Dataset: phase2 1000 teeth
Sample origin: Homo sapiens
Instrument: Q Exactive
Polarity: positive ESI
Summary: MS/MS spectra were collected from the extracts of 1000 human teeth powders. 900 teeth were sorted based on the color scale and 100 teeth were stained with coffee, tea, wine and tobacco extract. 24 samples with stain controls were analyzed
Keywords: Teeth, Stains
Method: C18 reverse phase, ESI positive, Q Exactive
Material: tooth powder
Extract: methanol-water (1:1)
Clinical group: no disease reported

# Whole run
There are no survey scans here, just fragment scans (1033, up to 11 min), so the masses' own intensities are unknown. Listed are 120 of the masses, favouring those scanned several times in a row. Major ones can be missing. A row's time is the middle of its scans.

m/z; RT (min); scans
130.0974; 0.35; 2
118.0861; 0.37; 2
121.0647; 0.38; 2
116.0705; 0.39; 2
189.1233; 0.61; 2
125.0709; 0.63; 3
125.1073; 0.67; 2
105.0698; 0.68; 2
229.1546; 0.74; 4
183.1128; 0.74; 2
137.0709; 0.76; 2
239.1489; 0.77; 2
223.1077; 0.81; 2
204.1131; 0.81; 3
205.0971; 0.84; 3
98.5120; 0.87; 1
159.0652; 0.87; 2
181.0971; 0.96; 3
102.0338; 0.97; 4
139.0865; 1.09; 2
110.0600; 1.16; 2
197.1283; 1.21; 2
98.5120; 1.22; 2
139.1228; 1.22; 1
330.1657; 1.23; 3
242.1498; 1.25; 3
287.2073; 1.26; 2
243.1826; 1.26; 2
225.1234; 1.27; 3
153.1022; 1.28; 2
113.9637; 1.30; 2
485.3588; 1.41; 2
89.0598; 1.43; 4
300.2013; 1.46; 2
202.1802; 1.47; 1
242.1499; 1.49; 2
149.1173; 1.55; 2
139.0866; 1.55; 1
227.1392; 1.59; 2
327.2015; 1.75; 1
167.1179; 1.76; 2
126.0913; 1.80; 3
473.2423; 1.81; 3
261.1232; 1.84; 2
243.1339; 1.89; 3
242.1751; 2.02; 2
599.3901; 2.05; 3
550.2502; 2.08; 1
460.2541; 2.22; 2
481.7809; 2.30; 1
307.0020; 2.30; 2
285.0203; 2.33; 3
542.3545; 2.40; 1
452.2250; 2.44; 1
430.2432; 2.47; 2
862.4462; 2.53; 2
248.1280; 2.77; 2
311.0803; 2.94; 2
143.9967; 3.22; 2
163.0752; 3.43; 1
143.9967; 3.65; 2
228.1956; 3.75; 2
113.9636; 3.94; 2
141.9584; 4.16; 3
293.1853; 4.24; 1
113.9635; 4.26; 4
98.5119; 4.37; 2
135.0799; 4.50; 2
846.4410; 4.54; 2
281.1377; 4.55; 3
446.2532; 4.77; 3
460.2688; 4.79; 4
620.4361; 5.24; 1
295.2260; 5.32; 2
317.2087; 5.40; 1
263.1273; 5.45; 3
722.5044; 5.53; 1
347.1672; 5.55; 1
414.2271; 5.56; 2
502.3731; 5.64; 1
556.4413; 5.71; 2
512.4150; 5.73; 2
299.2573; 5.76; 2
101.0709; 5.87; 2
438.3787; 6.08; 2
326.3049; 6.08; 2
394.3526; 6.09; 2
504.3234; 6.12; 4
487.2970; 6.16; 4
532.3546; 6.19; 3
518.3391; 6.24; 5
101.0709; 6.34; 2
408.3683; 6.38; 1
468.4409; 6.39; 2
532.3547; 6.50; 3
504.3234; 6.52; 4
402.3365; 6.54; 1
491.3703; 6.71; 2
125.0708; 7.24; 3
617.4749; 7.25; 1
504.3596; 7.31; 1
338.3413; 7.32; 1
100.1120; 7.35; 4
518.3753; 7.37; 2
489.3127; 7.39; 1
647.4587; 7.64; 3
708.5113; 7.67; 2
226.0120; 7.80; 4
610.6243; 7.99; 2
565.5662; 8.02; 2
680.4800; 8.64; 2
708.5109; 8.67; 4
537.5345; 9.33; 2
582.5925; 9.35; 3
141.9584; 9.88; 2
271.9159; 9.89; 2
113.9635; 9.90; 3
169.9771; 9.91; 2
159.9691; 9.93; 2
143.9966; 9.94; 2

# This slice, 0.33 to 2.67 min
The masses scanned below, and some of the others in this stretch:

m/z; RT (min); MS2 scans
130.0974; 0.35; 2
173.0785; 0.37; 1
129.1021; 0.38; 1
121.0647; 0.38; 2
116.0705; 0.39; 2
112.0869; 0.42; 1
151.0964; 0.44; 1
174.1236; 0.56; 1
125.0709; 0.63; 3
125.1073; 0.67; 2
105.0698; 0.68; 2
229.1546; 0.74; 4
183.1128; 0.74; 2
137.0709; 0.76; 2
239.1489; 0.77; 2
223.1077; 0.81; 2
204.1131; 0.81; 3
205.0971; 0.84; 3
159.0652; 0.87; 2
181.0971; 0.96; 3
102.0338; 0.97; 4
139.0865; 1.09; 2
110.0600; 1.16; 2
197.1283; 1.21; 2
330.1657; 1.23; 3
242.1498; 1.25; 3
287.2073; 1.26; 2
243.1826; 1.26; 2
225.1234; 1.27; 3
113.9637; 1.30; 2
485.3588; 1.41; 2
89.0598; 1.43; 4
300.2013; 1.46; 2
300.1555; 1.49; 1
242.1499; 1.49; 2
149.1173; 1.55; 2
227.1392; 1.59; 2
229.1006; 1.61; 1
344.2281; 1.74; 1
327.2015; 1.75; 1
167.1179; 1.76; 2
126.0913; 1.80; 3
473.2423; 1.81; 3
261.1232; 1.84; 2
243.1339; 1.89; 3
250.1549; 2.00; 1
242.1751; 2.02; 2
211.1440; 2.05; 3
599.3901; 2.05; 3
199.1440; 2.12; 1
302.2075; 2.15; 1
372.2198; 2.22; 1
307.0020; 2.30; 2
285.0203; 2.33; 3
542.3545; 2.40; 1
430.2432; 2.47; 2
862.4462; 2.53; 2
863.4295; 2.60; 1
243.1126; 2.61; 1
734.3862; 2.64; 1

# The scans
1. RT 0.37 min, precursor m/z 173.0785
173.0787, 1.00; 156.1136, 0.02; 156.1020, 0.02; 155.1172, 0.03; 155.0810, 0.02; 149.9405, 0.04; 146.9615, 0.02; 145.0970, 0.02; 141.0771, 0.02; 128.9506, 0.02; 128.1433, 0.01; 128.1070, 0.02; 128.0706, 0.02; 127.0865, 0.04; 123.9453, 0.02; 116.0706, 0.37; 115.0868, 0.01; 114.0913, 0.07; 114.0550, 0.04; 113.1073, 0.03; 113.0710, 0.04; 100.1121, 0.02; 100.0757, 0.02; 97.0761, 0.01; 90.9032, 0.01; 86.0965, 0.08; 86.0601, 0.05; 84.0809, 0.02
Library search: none. No formula scored well. Small ions: 128.0706 C6H10NO2+, 127.0865 C6H11N2O+, 116.0706 C5H10NO2+, 114.0550 C5H8NO2+, 113.0710 C5H9N2O+, 100.0757 C5H10NO+.

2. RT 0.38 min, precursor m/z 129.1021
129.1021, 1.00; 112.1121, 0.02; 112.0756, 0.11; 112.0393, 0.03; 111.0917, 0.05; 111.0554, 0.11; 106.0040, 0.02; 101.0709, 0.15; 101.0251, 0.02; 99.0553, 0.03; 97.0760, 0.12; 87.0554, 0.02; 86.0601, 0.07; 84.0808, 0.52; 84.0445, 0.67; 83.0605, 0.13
Ion formula C6H13N2O+; adduct and structure open.
Peak assignments: 83.0605 = C4H7N2+ loss of C2H6O; 84.0445 = C4H6NO+ loss of C2H7N; 84.0808 = C5H10N+ loss of CH3NO; 86.0601 = C4H8NO+ loss of C2H5N; 97.0760 = C5H9N2+ loss of CH4O; 99.0553 = C4H7N2O+ loss of C2H6; 101.0709 = C4H9N2O+ loss of C2H4; 111.0917 = C6H11N2+ loss of H2O; 112.0756 = C6H10NO+ loss of NH3; 129.1021 = C6H13N2O+ precursor

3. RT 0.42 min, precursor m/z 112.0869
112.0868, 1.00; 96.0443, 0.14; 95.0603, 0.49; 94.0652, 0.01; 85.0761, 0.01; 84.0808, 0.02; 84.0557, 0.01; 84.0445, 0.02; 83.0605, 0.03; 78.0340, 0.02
Ion formula C5H10N3+; adduct and structure open.
Peak assignments: 83.0605 = C4H7N2+ loss of CH3N; 95.0603 = C5H7N2+ loss of NH3; 112.0868 = C5H10N3+ precursor

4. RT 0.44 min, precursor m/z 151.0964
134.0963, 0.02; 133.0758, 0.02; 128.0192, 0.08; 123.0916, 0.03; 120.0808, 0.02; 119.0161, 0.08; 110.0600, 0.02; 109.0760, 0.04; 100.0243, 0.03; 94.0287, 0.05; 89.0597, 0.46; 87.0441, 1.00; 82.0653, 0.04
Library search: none. Ranked ion formulas (unconfirmed): C6H15O4+ 0.71. Top candidate: [M+H]+ of C6H14O4. Under C6H15O4+: fragment formulas: 89.0597 C4H9O2+, 87.0441 C4H7O2+.

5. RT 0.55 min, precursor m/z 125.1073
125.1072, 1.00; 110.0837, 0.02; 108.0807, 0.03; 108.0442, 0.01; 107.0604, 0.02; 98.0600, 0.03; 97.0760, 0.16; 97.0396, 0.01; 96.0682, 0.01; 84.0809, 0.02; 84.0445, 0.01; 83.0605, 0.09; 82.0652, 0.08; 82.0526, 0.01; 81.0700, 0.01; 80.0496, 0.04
Ion formula C7H13N2+; adduct and structure open.
Peak assignments: 80.0496 = C5H6N+ loss of C2H7N; 81.0700 = C6H9+ loss of CH4N2; 82.0652 = C5H8N+ loss of C2H5N; 83.0605 = C4H7N2+ loss of C3H6; 84.0809 = C5H10N+ loss of C2H3N; 97.0760 = C5H9N2+ loss of C2H4; 108.0807 = C7H10N+ loss of NH3; 125.1072 = C7H13N2+ precursor

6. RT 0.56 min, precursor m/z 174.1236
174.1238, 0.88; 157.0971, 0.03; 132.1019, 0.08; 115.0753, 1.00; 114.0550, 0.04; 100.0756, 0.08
C7H16N3O2+; most likely C7H15N3O2 as [M+H]+. No structure assigned.
Peak assignments: 100.0756 = C5H10NO+ loss of C2H6N2O; 115.0753 = C6H11O2+ loss of CH5N3; 132.1019 = C6H14NO2+ loss of CH2N2; 174.1238 = C7H16N3O2+ precursor

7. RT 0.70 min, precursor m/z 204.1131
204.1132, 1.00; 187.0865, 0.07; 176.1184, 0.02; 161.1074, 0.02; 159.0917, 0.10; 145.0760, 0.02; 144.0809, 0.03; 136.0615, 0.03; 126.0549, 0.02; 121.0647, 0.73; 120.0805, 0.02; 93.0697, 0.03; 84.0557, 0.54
C11H14N3O+; most likely C11H13N3O as [M+H]+. No structure assigned.
Peak assignments: 84.0557 = C3H6N3+ loss of C8H8O; 93.0697 = C7H9+ loss of C4H5N3O; 121.0647 = C8H9O+ loss of C3H5N3; 159.0917 = C10H11N2+ loss of CH3NO; 187.0865 = C11H11N2O+ loss of NH3; 204.1132 = C11H14N3O+ precursor

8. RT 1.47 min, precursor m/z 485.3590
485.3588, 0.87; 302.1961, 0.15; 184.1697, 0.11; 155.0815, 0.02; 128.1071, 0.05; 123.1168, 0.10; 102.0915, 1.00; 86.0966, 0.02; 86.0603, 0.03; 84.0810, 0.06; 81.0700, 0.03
Likely CC1(C)CC(OC(=O)CCC(=O)OC2CC(C)(C)N(CCO)C(C)(C)C2)CC(C)(C)N1CCO (C26H48N2O6, [M+H]+).
Ranked candidates for C26H48N2O6 [M+H]+: CC1(C)CC(OC(=O)CCC(=O)OC2CC(C)(C)N(CCO)C(C)(C)C2)CC(C)(C)N1CCO, p=71%; CCON1C(C)(C)CC(OC(=O)CCC(=O)OC2CC(C)(C)N(OCC)C(C)(C)C2)CC1(C)C, p=4%; something else, p=25%
Peak assignments: 84.0810 = C5H10N+ tetrahydropyridinium (piperidine type); 102.0915 = C5H12NO+; 123.1168 = C9H15+; 128.1071 = C7H14NO+; 184.1697 = C11H22NO+ (*C1CC(C)(C)N(CCO)C(C)(C)C1); 302.1961 = C15H28NO5+ (*OC(=O)CCC(=O)OC1CC(C)(C)N(CCO)C(C)(C)C1); 485.3588 = C26H49N2O6+ precursor

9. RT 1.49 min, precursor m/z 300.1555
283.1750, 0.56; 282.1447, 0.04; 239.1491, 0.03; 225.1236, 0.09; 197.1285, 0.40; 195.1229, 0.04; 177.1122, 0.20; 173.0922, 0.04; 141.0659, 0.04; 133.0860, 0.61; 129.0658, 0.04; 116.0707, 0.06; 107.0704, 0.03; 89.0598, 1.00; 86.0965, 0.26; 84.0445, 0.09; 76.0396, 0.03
C13H22N3O5+; most likely C13H21N3O5 as [M+H]+. No structure assigned.
Peak assignments: 84.0445 = C4H6NO+; 86.0965 = C5H12N+; 89.0598 = C4H9O2+; 116.0707 = C5H10NO2+ loss of C8H12N2O3; 133.0860 = C6H13O3+ loss of C7H9N3O2; 141.0659 = C6H9N2O2+ loss of C7H13NO3; 173.0922 = C7H13N2O3+ loss of C6H9NO2; 177.1122 = C8H17O4+ loss of C5H5N3O; 197.1285 = C10H17N2O2+ loss of C3H5NO3; 225.1236 = C11H17N2O3+ loss of C2H5NO2

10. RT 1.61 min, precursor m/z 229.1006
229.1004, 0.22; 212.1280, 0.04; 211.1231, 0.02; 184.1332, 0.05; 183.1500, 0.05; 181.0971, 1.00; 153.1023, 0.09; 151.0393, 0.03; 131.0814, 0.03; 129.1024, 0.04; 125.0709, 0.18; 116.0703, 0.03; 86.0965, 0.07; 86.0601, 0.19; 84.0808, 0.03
C10H17N2O2S+; most likely C10H16N2O2S as [M+H]+. No structure assigned.
Ranked candidates for C10H16N2O2S [M+H]+: cyclo(methionylpropyl), CSCCC1NC(=O)C2CCCN2C1=O, p=47%; something else, p=53%
Peak assignments: 86.0601 = C4H8NO+ loss of C6H9NOS; 86.0965 = C5H12N+ loss of C5H5NO2S; 125.0709 = C6H9N2O+ loss of C4H8OS; 153.1023 = C8H13N2O+ loss of C2H4OS; 181.0971 = C9H13N2O2+ loss of CH4S; 229.1004 = C10H17N2O2S+ precursor

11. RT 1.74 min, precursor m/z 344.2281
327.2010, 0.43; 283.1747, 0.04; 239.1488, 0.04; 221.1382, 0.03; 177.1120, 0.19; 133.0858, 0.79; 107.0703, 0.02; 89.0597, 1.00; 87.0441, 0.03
C14H30O8, seen as [M+NH4]+; assigned to heptaethylene glycol, OCCOCCOCCOCCOCCOCCOCCO.
Ranked candidates for C14H30O8 [M+NH4]+: heptaethylene glycol, OCCOCCOCCOCCOCCOCCOCCO, p=96%; something else, p=4%
Peak assignments: 89.0597 = C4H9O2+ (*CCOCCO); 133.0858 = C6H13O3+ (*CCOCCOCCO); 177.1120 = C8H17O4+ (*CCOCCOCCOCCO); 327.2010 = C14H31O8+ loss of NH3

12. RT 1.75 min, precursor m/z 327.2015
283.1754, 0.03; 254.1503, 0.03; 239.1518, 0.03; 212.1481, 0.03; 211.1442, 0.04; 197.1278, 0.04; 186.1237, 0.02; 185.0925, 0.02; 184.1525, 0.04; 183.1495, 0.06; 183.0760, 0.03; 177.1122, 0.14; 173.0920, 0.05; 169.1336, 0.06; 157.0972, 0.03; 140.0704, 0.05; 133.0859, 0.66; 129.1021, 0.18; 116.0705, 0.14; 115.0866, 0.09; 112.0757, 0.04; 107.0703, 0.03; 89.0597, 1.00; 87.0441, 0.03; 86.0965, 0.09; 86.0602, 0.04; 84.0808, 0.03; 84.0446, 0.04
Elutes with scan 11, and the two masses fit one molecule, C14H30O8, as [M+NH4]+ there and [M+H]+ here. From this scan alone: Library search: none. Ranked ion formulas (unconfirmed): C15H27N4O4+ 0.61. Top candidate: [M+H]+ of C15H26N4O4. Under C15H27N4O4+: peaks explained: 211.1442 C11H19N2O2+, 197.1278 C10H17N2O2+, 183.1495 C10H19N2O+, 173.0920 C7H13N2O3+, 169.1336 C9H17N2O+, 140.0704 C7H10NO2+, 129.1021 C6H13N2O+, 116.0705 C5H10NO2+, 115.0866 C5H11N2O+, 86.0965 C5H12N+, 84.0446 C4H6NO+.

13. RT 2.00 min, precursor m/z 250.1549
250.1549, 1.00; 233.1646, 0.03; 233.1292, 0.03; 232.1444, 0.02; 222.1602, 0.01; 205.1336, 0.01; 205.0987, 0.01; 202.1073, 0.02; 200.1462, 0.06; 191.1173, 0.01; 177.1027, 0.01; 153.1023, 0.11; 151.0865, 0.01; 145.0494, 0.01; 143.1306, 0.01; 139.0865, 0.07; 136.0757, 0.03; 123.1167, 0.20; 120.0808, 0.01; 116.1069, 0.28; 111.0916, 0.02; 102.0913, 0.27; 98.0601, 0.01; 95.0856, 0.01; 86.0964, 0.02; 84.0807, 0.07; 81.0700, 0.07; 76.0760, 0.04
C13H20N3O2+; most likely C13H19N3O2 as [M+H]+. No structure assigned.
Peak assignments: 76.0760 = C3H10NO+ loss of C10H10N2O; 81.0700 = C6H9+ loss of C7H11N3O2; 84.0807 = C5H10N+ loss of C8H10N2O2; 86.0964 = C5H12N+ loss of C8H8N2O2; 98.0601 = C5H8NO+ loss of C8H12N2O; 102.0913 = C5H12NO+ loss of C8H8N2O; 111.0916 = C6H11N2+ loss of C7H9NO2; 116.1069 = C6H14NO+ loss of C7H6N2O; 120.0808 = C8H10N+ loss of C5H10N2O2; 123.1167 = C9H15+ loss of C4H5N3O2; 136.0757 = C8H10NO+ loss of C5H10N2O; 139.0865 = C7H11N2O+ loss of C6H9NO; 153.1023 = C8H13N2O+ loss of C5H7NO; 177.1027 = C10H13N2O+ loss of C3H7NO; 191.1173 = C11H15N2O+ loss of C2H5NO; 222.1602 = C12H20N3O+ loss of CO; 232.1444 = C13H18N3O+ loss of H2O; 233.1292 = C13H17N2O2+ loss of NH3; 250.1549 = C13H20N3O2+ precursor

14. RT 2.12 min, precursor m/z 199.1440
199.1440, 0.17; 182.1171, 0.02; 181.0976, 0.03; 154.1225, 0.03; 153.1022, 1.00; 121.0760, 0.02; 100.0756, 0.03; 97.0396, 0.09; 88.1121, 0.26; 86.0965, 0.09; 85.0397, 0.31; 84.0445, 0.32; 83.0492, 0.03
Ion formula C10H19N2O2+; adduct and structure open. Class: Carboxylic acids and derivatives.
Peak assignments: 84.0445 = C4H6NO+ loss of C6H13NO; 85.0397 = C3H5N2O+ loss of C7H14O; 86.0965 = C5H12N+ loss of C5H7NO2; 88.1121 = C5H14N+ loss of C5H5NO2; 97.0396 = C4H5N2O+ loss of C6H14O; 153.1022 = C8H13N2O+ loss of C2H6O; 199.1440 = C10H19N2O2+ precursor

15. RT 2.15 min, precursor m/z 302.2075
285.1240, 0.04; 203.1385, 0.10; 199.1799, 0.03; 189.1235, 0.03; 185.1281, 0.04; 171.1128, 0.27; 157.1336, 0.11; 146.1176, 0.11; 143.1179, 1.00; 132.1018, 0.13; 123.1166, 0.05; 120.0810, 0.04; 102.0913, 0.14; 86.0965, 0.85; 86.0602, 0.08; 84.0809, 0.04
C14H28N3O4+; most likely C14H27N3O4 as [M+H]+. No structure assigned.
Ranked candidates for C14H27N3O4 [M+H]+: Ala-Val-Leu, CC(C)CC(NC(=O)C(NC(=O)C(C)N)C(C)C)C(=O)O, p=9%; Ala-Val-Ile, CCC(C)C(NC(=O)C(NC(=O)C(C)N)C(C)C)C(=O)O, p=6%; something else, p=85%
Peak assignments: 86.0602 = C4H8NO+; 86.0965 = C5H12N+; 102.0913 = C5H12NO+; 120.0810 = C8H10N+; 123.1166 = C9H15+ loss of C5H13N3O4; 132.1018 = C6H14NO2+ loss of C8H14N2O2; 143.1179 = C7H15N2O+ loss of C7H13NO3; 146.1176 = C7H16NO2+ loss of C7H12N2O2; 157.1336 = C8H17N2O+ loss of C6H11NO3; 171.1128 = C8H15N2O2+ loss of C6H13NO2; 185.1281 = C9H17N2O2+ loss of C5H11NO2; 203.1385 = C9H19N2O3+ loss of C5H9NO

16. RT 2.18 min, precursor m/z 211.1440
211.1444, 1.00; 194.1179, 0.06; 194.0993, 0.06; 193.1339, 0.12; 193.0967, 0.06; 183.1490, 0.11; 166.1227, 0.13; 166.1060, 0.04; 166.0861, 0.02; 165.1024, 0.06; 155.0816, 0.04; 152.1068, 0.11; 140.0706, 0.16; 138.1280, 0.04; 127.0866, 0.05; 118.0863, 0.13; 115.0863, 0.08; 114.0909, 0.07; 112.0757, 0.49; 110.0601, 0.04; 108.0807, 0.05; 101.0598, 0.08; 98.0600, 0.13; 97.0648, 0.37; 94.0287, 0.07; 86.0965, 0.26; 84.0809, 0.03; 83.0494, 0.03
Ion formula C11H19N2O2+; adduct and structure open.
Peak assignments: 83.0494 = C5H7O+ loss of C6H12N2O; 84.0809 = C5H10N+ loss of C6H9NO2; 86.0965 = C5H12N+ loss of C6H7NO2; 94.0287 = C5H4NO+ loss of C6H15NO; 97.0648 = C6H9O+ loss of C5H10N2O; 98.0600 = C5H8NO+ loss of C6H11NO; 101.0598 = C5H9O2+ loss of C6H10N2; 108.0807 = C7H10N+ loss of C4H9NO2; 110.0601 = C6H8NO+ loss of C5H11NO; 112.0757 = C6H10NO+ loss of C5H9NO; 114.0909 = C6H12NO+ loss of C5H7NO; 115.0863 = C5H11N2O+ loss of C6H8O; 118.0863 = C5H12NO2+ loss of C6H7N; 127.0866 = C6H11N2O+ loss of C5H8O; 138.1280 = C9H16N+ loss of C2H3NO2; 140.0706 = C7H10NO2+ loss of C4H9N; 152.1068 = C9H14NO+ loss of C2H5NO; 155.0816 = C7H11N2O2+ loss of C4H8; 165.1024 = C9H13N2O+ loss of C2H6O; 166.1227 = C10H16NO+ loss of CH3NO; 183.1490 = C10H19N2O+ loss of CO; 193.1339 = C11H17N2O+ loss of H2O; 194.1179 = C11H16NO2+ loss of NH3; 211.1444 = C11H19N2O2+ precursor

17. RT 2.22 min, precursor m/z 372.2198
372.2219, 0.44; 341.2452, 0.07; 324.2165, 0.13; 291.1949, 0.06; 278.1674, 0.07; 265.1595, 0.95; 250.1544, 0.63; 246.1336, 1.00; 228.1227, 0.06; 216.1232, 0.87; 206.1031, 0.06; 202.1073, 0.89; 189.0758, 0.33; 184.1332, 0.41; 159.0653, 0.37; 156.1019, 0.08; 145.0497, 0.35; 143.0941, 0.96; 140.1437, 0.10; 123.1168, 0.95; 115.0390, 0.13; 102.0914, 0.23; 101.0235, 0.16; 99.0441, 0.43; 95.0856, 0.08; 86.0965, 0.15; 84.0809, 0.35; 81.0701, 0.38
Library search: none. No formula scored well. Mass differences fit CH4S to 324.2165. Small ions: 156.1019 C8H14NO2+, 140.1437 C9H18N+, 123.1168 C9H15+, 115.0390 C5H7O3+, 102.0914 C5H12NO+, 101.0235 C4H5O3+, 99.0441 C5H7O2+, 95.0856 C7H11+, 86.0965 C5H12N+, 84.0809 C5H10N+, 81.0701 C6H9+. Possible markers: 86.0965 (leucine or isoleucine immonium), 84.0809 (lysine or pipecolate immonium).

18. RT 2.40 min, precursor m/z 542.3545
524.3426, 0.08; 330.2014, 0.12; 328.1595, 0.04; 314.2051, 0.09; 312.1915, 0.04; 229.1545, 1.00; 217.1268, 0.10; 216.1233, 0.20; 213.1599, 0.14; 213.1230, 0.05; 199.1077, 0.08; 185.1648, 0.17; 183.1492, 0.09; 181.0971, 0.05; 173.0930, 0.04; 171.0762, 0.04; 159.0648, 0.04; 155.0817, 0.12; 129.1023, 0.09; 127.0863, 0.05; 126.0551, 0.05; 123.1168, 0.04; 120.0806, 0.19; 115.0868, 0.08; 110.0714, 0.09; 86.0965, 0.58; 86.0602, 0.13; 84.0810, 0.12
C26H48N5O7+; most likely C26H47N5O7 as [M+H]+. No structure assigned.
Peak assignments: 84.0810 = C5H10N+; 86.0602 = C4H8NO+; 86.0965 = C5H12N+; 110.0714 = C5H8N3+; 115.0868 = C5H11N2O+; 120.0806 = C8H10N+; 126.0551 = C6H8NO2+; 127.0863 = C6H11N2O+; 129.1023 = C6H13N2O+; 155.0817 = C7H11N2O2+; 159.0648 = C7H11O4+; 181.0971 = C9H13N2O2+; 183.1492 = C10H19N2O+; 185.1648 = C10H21N2O+; 199.1077 = C9H15N2O3+; 213.1230 = C10H17N2O3+; 213.1599 = C11H21N2O2+; 216.1233 = C10H18NO4+; 229.1545 = C11H21N2O3+; 330.2014 = C15H28N3O5+; 524.3426 = C26H46N5O6+ loss of H2O

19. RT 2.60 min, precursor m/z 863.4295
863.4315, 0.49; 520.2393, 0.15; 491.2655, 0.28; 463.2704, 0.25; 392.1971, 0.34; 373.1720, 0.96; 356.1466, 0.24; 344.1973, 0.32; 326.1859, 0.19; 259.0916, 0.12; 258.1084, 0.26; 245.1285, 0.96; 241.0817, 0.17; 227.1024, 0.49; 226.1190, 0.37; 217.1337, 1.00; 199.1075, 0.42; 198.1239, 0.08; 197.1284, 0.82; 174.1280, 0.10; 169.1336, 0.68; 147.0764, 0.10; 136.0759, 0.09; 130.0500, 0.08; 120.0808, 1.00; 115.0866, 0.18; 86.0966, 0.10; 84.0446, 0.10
C43H59N8O11+; most likely C43H58N8O11 as [M+H]+. No structure assigned.
Peak assignments: 84.0446 = C4H6NO+; 86.0966 = C5H12N+; 115.0866 = C5H11N2O+; 120.0808 = C8H10N+; 130.0500 = C5H8NO3+; 136.0759 = C8H10NO+; 147.0764 = C5H11N2O3+; 169.1336 = C9H17N2O+; 174.1280 = C12H16N+; 197.1284 = C10H17N2O2+; 198.1239 = C9H16N3O2+; 199.1075 = C9H15N2O3+; 217.1337 = C13H17N2O+; 226.1190 = C10H16N3O3+; 227.1024 = C10H15N2O4+; 241.0817 = C10H13N2O5+; 245.1285 = C14H17N2O2+; 258.1084 = C10H16N3O5+; 259.0916 = C10H15N2O6+; 326.1859 = C19H24N3O2+; 344.1973 = C19H26N3O3+; 520.2393 = C24H34N5O8+; 863.4315 = C43H59N8O11+ precursor

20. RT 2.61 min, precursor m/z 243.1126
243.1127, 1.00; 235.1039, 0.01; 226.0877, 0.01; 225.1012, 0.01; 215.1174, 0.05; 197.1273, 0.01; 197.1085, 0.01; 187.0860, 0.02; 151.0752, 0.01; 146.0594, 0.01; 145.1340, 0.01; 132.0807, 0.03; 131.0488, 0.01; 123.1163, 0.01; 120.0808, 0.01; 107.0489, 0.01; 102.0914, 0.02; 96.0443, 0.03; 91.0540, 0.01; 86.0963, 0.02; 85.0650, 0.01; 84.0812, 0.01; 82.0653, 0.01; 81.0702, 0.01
Ion formula C14H15N2O2+; adduct and structure open.
Peak assignments: 81.0702 = C6H9+ loss of C8H6N2O2; 82.0653 = C5H8N+ loss of C9H7NO2; 84.0812 = C5H10N+ loss of C9H5NO2; 85.0650 = C5H9O+ loss of C9H6N2O; 91.0540 = C7H7+ loss of C7H8N2O2; 96.0443 = C5H6NO+ loss of C9H9NO; 107.0489 = C7H7O+ loss of C7H8N2O; 120.0808 = C8H10N+ loss of C6H5NO2; 131.0488 = C9H7O+ loss of C5H8N2O; 132.0807 = C9H10N+ loss of C5H5NO2; 146.0594 = C9H8NO+ loss of C5H7NO; 151.0752 = C9H11O2+ loss of C5H4N2; 187.0860 = C11H11N2O+ loss of C3H4O; 215.1174 = C13H15N2O+ loss of CO; 225.1012 = C14H13N2O+ loss of H2O; 243.1127 = C14H15N2O2+ precursor

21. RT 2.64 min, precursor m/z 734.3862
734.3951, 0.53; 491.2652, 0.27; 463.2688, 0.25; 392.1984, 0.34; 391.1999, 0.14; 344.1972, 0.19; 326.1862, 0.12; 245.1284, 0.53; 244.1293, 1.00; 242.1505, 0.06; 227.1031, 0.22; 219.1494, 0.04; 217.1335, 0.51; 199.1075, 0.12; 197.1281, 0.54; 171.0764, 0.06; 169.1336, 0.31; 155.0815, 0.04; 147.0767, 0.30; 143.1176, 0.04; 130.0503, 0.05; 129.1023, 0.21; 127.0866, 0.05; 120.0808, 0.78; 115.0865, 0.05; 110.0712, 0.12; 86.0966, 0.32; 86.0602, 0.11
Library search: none. No formula scored well. Small ions: 171.0764 C7H11N2O3+, 169.1336 C9H17N2O+, 147.0767 C5H11N2O3+, 130.0503 C5H8NO3+, 129.1023 C6H13N2O+, 127.0866 C6H11N2O+, 120.0808 C8H10N+, 115.0865 C5H11N2O+, 110.0712 C5H8N3+, 86.0966 C5H12N+, 86.0602 C4H8NO+. Possible markers: 120.0808 (phenylalanine immonium), 86.0966 (leucine or isoleucine immonium).

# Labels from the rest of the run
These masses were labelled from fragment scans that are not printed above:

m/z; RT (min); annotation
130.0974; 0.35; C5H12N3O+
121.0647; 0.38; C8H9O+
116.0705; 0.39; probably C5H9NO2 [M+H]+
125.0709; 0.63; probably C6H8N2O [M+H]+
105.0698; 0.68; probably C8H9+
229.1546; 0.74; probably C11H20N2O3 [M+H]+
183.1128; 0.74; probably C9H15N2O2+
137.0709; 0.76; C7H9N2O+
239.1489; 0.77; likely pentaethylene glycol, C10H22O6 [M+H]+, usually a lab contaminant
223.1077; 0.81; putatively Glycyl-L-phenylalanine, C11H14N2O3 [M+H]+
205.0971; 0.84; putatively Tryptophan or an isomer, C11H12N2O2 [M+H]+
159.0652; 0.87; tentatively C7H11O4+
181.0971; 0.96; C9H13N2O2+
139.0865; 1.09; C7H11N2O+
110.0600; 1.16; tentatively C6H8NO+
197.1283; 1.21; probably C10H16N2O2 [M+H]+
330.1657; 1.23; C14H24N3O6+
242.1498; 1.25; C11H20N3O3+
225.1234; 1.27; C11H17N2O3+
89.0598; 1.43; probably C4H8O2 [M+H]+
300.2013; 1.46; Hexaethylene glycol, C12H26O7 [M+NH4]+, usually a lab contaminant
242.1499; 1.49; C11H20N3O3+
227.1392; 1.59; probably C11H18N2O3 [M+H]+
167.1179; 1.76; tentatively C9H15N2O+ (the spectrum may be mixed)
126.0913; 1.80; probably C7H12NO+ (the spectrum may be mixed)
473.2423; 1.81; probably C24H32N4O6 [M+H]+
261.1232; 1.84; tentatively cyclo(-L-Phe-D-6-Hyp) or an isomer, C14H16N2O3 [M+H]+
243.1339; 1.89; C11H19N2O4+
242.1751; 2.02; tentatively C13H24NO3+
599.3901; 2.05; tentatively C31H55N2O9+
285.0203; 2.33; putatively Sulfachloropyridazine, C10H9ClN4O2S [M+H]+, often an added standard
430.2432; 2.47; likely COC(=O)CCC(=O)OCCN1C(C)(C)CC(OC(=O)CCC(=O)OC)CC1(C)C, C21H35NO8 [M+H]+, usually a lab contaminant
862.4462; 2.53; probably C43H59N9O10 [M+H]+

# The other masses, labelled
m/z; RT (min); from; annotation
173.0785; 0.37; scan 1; no label
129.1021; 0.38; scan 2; C6H13N2O+
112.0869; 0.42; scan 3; C5H10N3+
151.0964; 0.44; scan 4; no label
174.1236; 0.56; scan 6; probably C7H15N3O2 [M+H]+
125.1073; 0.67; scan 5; C7H13N2+
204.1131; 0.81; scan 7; probably C11H13N3O [M+H]+
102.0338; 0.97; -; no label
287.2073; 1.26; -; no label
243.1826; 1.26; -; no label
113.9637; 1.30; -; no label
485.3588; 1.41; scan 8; likely CC1(C)CC(OC(=O)CCC(=O)OC2CC(C)(C)N(CCO)C(C)(C)C2)CC(C)(C)N1CCO, C26H48N2O6 [M+H]+, usually a lab contaminant
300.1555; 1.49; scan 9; probably C13H21N3O5 [M+H]+
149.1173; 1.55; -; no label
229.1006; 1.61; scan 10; probably C10H16N2O2S [M+H]+
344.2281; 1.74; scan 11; heptaethylene glycol, C14H30O8 [M+NH4]+, usually a lab contaminant
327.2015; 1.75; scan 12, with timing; probably [M+H]+ of the molecule that gives 344.2281 (heptaethylene glycol), usually a lab contaminant
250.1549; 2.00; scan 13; probably C13H19N3O2 [M+H]+
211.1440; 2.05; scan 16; C11H19N2O2+
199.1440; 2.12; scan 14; C10H19N2O2+
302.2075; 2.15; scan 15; probably C14H27N3O4 [M+H]+
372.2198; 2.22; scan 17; no label
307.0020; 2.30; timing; probably [M+Na]+ of the molecule that gives 285.0203 (putatively Sulfachloropyridazine), often an added standard
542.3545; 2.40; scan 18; probably C26H47N5O7 [M+H]+
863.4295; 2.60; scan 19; probably C43H58N8O11 [M+H]+
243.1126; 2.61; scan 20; C14H15N2O2+
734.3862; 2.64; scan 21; no label

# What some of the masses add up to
- At 1.74 min, 2 masses probably come from one molecule, heptaethylene glycol (C14H30O8), usually a lab contaminant: 344.2281 [M+NH4]+ and 327.2015 [M+H]+.
- At 2.33 min, 2 masses probably come from one molecule, putatively Sulfachloropyridazine (C10H9ClN4O2S), often an added standard: 285.0203 [M+H]+ and 307.0020 [M+Na]+.